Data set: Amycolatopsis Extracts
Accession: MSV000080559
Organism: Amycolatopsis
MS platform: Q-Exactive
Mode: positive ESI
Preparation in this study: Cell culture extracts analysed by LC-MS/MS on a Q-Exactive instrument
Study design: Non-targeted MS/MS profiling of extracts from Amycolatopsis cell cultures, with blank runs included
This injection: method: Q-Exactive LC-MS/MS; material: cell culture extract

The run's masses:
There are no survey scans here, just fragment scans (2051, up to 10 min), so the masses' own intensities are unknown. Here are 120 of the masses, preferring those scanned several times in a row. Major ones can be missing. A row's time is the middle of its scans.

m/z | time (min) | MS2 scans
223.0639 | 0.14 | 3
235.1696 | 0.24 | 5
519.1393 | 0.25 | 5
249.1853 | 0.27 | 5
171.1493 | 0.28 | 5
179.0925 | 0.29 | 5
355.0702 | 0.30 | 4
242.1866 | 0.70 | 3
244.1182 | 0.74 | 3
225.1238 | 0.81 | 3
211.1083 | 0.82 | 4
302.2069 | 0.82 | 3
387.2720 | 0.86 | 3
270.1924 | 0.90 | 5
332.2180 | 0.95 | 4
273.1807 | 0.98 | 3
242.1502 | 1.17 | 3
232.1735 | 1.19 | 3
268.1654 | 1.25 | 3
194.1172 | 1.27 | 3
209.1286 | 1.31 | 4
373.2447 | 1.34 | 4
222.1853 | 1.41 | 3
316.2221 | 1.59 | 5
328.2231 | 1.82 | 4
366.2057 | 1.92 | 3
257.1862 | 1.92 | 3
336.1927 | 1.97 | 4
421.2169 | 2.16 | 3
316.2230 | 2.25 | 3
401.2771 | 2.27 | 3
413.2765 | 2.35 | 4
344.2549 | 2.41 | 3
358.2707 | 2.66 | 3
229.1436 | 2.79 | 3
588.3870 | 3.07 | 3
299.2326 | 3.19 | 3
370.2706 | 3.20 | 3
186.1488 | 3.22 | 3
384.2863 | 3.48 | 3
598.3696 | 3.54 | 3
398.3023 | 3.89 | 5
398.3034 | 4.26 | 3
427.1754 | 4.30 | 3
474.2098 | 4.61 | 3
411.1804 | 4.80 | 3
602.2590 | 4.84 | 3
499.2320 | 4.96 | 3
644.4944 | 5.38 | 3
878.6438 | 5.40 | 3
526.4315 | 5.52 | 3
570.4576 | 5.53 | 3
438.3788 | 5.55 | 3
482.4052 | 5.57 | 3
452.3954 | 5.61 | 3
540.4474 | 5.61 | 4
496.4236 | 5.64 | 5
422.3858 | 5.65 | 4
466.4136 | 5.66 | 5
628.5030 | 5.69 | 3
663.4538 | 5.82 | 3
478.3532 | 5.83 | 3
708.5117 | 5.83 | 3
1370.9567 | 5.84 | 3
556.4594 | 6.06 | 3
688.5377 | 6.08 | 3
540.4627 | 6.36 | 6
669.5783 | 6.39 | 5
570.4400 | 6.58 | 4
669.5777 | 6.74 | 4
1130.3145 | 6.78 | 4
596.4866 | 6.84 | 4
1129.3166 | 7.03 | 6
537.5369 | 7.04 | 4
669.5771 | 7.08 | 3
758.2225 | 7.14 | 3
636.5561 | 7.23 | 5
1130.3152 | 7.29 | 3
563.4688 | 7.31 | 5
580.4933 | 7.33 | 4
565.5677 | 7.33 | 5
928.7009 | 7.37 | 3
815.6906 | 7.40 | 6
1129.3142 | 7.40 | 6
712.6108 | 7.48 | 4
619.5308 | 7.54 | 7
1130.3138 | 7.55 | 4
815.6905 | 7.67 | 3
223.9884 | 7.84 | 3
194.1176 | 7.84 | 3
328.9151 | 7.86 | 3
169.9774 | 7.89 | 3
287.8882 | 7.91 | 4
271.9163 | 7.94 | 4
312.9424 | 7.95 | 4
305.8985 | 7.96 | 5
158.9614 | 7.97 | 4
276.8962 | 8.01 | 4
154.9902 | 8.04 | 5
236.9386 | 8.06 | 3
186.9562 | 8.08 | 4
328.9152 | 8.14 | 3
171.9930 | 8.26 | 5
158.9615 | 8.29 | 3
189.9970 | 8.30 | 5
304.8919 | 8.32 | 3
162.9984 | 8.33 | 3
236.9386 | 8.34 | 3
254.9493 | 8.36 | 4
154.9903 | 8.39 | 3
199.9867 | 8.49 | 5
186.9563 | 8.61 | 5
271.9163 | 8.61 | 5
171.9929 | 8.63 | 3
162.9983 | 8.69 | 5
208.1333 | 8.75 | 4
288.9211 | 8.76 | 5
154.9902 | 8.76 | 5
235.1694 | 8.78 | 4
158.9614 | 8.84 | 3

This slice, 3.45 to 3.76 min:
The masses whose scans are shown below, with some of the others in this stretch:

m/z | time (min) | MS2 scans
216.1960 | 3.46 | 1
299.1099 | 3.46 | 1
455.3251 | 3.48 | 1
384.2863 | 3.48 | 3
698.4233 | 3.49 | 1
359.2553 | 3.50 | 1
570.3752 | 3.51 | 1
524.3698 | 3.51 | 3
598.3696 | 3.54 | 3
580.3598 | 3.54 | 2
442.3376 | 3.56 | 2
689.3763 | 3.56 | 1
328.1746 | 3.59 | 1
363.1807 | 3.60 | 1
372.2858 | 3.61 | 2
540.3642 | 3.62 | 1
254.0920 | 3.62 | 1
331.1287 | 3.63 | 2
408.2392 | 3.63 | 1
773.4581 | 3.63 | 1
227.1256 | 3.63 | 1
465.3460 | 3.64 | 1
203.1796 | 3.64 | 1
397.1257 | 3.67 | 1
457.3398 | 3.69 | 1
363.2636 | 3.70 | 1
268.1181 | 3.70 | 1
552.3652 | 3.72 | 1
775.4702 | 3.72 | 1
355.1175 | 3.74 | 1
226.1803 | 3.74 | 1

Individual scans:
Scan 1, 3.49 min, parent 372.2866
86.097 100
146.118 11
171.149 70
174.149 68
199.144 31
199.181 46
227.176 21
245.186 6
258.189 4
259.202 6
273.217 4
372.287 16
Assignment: Ion C19H38N3O4+, likely [M+H]+ of C19H37N3O4; structure open. Likely class: Polypeptides.
Assigned peaks: 372.287 = C19H38N3O4+ (precursor) | 273.217 = C14H29N2O3+ loss of C5H9NO | 259.202 = C13H27N2O3+ loss of C6H11NO | 245.186 = C12H25N2O3+ loss of C7H13NO | 227.176 = C12H23N2O2+ loss of C7H15NO2 | 199.181 = C11H23N2O+ loss of C8H15NO3 | 199.144 = C10H19N2O2+ loss of C9H19NO2 | 174.149 = C9H20NO2+ loss of C10H18N2O2 | 171.149 = C9H19N2O+ | 146.118 = C7H16NO2+ | 86.097 = C5H12N+

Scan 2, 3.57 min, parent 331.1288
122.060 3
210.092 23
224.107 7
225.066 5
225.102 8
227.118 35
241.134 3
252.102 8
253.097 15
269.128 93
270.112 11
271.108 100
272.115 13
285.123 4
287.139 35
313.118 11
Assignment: Ion C17H19N2O5+, likely [M+H]+ of C17H18N2O5; structure open.
Assigned peaks: 313.118 = C17H17N2O4+ loss of H2O | 287.139 = C16H19N2O3+ loss of CO2 | 285.123 = C16H17N2O3+ loss of CH2O2 | 272.115 = C15H16N2O3+• | 271.108 = C15H15N2O3+ loss of C2H4O2 | 270.112 = C16H16NO3+ loss of CH3NO2 | 269.128 = C16H17N2O2+ loss of CH2O3 | 253.097 = C15H13N2O2+ loss of C2H6O3 | 252.102 = C16H14NO2+ loss of CH5NO3 | 227.118 = C14H15N2O+ loss of C3H4O4 | 225.102 = C14H13N2O+ loss of C3H6O4 | 225.066 = C13H9N2O2+ loss of C4H10O3 | 224.107 = C15H14NO+ loss of C2H5NO4 | 210.092 = C14H12NO+ loss of C3H7NO4

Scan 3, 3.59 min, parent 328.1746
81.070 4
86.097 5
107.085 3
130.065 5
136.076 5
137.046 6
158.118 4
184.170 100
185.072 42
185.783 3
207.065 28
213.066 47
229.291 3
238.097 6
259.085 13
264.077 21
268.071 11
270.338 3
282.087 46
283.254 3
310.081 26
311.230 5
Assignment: Best ion formula, uncertain: C16H26NO6+. Some main peaks are unassigned, so the spectrum may be mixed.

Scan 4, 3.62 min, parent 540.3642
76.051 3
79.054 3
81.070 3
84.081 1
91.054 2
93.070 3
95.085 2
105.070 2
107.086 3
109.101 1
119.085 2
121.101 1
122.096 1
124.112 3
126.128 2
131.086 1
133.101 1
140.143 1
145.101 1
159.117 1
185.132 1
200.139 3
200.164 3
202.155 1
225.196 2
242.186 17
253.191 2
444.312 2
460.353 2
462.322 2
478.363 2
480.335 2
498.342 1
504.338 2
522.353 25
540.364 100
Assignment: Best ion formula, uncertain: C28H50N3O7+.
Assigned peaks: 540.364 = C28H50N3O7+ (precursor) | 522.353 = C28H48N3O6+ loss of H2O | 498.342 = C27H48NO7+ loss of CH2N2 | 480.335 = C27H46NO6+ loss of CH4N2O | 478.363 = C27H48N3O4+ loss of CH2O3 | 462.322 = C27H44NO5+ loss of CH6N2O2 | 460.353 = C27H46N3O3+ loss of CH4O4 | 444.312 = C27H42NO4+ | 253.191 = C14H25N2O2+ | 242.186 = C12H24N3O2+ | 225.196 = C13H25N2O+ | 200.164 = C11H22NO2+ | 200.139 = C9H18N3O2+ | 185.132 = C14H17+ | 145.101 = C11H13+ | 140.143 = C9H18N+ | 133.101 = C10H13+ | 131.086 = C10H11+ | 126.128 = C8H16N+ | 124.112 = C8H14N+ | 122.096 = C8H12N+ | 121.101 = C9H13+ | 119.085 = C9H11+ | 109.101 = C8H13+ | 107.086 = C8H11+ | 105.070 = C8H9+ | 95.085 = C7H11+ | 93.070 = C7H9+ | 91.054 = C7H7+ | 81.070 = C6H9+ | 79.054 = C6H7+

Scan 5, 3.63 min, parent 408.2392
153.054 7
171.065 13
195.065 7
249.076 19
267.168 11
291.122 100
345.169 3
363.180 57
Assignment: Mass differences fit C2H7N to 363.180. Ranked ion formulas (unconfirmed): C22H34NO6+, score 0.63. Under C22H34NO6+: fragments: 363.180 C20H27O6+, 291.122 C16H19O5+, 249.076 C13H13O5+, 195.065 C10H11O4+, 171.065 C8H11O4+, 153.054 C8H9O3+.

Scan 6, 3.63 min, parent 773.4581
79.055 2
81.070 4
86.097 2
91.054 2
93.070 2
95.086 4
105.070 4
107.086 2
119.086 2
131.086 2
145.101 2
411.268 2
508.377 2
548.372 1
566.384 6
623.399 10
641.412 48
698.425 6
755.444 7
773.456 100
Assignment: Best ion formula, uncertain: C42H65N2O11+.
Assigned peaks: 773.456 = C42H65N2O11+ (precursor) | 698.425 = C40H60NO9+ loss of C2H5NO2 | 641.412 = C34H59NO10+• | 623.399 = C41H53NO4+• | 566.384 = C35H52NO5+ | 145.101 = C11H13+ | 131.086 = C10H11+ | 105.070 = C8H9+ | 95.086 = C7H11+ | 93.070 = C7H9+ | 81.070 = C6H9+ | 79.055 = C6H7+

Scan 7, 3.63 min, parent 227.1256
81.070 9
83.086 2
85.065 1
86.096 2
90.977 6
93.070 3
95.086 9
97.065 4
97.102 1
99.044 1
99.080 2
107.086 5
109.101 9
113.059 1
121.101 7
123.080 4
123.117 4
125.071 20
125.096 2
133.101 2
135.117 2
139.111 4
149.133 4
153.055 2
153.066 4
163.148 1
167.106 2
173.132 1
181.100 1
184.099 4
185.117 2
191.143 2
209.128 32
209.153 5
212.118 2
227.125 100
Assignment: Best ion formula, uncertain: C10H20NaO4+. A better scan would help confirm this.

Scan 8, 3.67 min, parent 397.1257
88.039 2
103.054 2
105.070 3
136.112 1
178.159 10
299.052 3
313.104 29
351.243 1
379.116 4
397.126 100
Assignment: Best ion formula, uncertain: C20H22NaO7+.
Assigned peaks: 397.126 = C20H22NaO7+ (precursor) | 379.116 = C20H20NaO6+ loss of H2O | 313.104 = C16H18NaO5+ loss of C4H4O2 | 299.052 = C14H12NaO6+ loss of C6H10O | 105.070 = C8H9+ | 103.054 = C8H7+

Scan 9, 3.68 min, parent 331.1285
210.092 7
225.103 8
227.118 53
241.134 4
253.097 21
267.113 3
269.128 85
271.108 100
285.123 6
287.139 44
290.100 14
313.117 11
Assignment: Ion C17H19N2O5+, likely [M+H]+ of C17H18N2O5; structure open.
Assigned peaks: 313.117 = C17H17N2O4+ loss of H2O | 287.139 = C16H19N2O3+ loss of CO2 | 285.123 = C16H17N2O3+ loss of CH2O2 | 271.108 = C15H15N2O3+ loss of C2H4O2 | 269.128 = C16H17N2O2+ loss of CH2O3 | 253.097 = C15H13N2O2+ loss of C2H6O3 | 241.134 = C15H17N2O+ loss of C2H2O4 | 227.118 = C14H15N2O+ loss of C3H4O4 | 225.103 = C14H13N2O+ loss of C3H6O4 | 210.092 = C14H12NO+ loss of C3H7NO4

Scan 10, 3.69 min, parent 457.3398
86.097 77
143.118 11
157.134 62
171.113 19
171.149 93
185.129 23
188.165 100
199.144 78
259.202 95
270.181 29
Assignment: Low-mass fragments fit 157.134 C8H17N2O+, 86.097 C5H12N+.

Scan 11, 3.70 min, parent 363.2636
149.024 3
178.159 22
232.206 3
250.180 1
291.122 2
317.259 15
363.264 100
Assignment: Ion formula C21H35N2O3+; adduct and structure open.
Assigned peaks: 363.264 = C21H35N2O3+ (precursor) | 317.259 = C20H33N2O+ loss of CH2O2 | 250.180 = C15H24NO2+ loss of C6H11NO | 232.206 = C16H26N+ loss of C5H9NO3 | 178.159 = C12H20N+ loss of C9H15NO3 | 149.024 = C8H5O3+

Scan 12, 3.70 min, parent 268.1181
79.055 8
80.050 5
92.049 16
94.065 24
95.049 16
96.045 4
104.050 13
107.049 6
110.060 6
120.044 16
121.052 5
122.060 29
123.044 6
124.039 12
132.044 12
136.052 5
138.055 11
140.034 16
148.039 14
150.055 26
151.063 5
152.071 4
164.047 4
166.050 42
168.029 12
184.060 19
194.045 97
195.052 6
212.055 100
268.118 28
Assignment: Ion C13H18NO5+, likely [M+H]+ of C13H17NO5; structure open.
Assigned peaks: 268.118 = C13H18NO5+ (precursor) | 212.055 = C9H10NO5+ loss of C4H8 | 194.045 = C9H8NO4+ loss of C4H10O | 184.060 = C8H10NO4+ loss of C5H8O | 168.029 = C7H6NO4+ loss of C6H12O | 166.050 = C8H8NO3+ loss of C5H10O2 | 152.071 = C8H10NO2+ loss of C5H8O3 | 150.055 = C8H8NO2+ loss of C5H10O3 | 148.039 = C8H6NO2+ loss of C5H12O3 | 140.034 = C6H6NO3+ loss of C7H12O2 | 138.055 = C7H8NO2+ loss of C6H10O3 | 132.044 = C8H6NO+ loss of C5H12O4 | 124.039 = C6H6NO2+ loss of C7H12O3 | 123.044 = C7H7O2+ loss of C6H11NO3 | 122.060 = C7H8NO+ loss of C6H10O4 | 120.044 = C7H6NO+ loss of C6H12O4 | 110.060 = C6H8NO+ loss of C7H10O4 | 107.049 = C7H7O+ loss of C6H11NO4 | 104.050 = C7H6N+ loss of C6H12O5 | 96.045 = C5H6NO+ loss of C8H12O4 | 95.049 = C6H7O+ loss of C7H11NO4 | 94.065 = C6H8N+ loss of C7H10O5 | 92.049 = C6H6N+ loss of C7H12O5 | 80.050 = C5H6N+ loss of C8H12O5 | 79.055 = C6H7+ loss of C7H11NO5

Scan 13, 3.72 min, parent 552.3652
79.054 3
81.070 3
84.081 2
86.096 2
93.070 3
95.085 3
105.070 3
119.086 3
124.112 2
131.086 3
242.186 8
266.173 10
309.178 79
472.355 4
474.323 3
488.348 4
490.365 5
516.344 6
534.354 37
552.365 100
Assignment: Best ion formula, uncertain: C29H50N3O7+.
Assigned peaks: 552.365 = C29H50N3O7+ (precursor) | 534.354 = C29H48N3O6+ loss of H2O | 516.344 = C29H46N3O5+ loss of 2 H2O | 490.365 = C28H48N3O4+ loss of CH2O3 | 488.348 = C28H46N3O4+ loss of CH2O2 + H2O | 472.355 = C28H46N3O3+ loss of CH4O4 | 242.186 = C12H24N3O2+ | 131.086 = C10H11+ | 105.070 = C8H9+ | 93.070 = C7H9+ | 81.070 = C6H9+

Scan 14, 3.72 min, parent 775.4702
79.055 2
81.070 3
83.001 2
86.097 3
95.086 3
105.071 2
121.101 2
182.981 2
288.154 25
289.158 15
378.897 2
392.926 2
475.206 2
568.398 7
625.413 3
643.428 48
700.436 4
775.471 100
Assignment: Mass differences fit C5H8O4 to 643.428. Low-mass fragments fit 95.086 C7H11+, 86.097 C5H12N+, 81.070 C6H9+.

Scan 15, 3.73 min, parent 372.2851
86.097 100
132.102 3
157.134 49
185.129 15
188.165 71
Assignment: Ion C19H38N3O4+, likely [M+H]+ of C19H37N3O4; structure open. Likely class: Polypeptides.
Assigned peaks: 188.165 = C10H22NO2+ loss of C9H16N2O2 | 185.129 = C9H17N2O2+ loss of C10H21NO2 | 157.134 = C8H17N2O+ | 86.097 = C5H12N+

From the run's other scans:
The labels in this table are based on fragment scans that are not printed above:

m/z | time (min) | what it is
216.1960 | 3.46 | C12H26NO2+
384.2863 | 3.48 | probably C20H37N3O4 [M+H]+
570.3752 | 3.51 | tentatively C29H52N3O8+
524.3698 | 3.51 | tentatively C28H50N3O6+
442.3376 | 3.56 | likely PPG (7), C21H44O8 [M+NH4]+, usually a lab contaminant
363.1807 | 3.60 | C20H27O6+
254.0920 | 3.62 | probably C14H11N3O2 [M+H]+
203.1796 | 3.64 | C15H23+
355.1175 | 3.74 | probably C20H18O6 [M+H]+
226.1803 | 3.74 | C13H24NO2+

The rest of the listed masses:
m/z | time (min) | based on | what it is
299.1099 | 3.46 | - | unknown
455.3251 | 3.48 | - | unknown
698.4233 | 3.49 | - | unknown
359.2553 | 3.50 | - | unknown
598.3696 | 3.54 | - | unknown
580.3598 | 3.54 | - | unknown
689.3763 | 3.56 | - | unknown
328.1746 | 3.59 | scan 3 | tentatively C16H26NO6+ (the spectrum may be mixed)
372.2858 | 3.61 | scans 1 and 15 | probably C19H37N3O4 [M+H]+
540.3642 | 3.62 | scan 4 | tentatively C28H50N3O7+
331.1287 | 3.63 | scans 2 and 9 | probably C17H18N2O5 [M+H]+
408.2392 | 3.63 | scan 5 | unknown
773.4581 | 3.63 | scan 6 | tentatively C42H65N2O11+
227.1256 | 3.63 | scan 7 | tentatively C10H20NaO4+
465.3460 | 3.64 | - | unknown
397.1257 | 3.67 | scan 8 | tentatively C20H22NaO7+
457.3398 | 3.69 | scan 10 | unknown
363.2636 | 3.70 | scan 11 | C21H35N2O3+
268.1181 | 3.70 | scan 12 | probably C13H17NO5 [M+H]+
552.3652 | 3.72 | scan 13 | tentatively C29H50N3O7+
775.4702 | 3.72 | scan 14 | unknown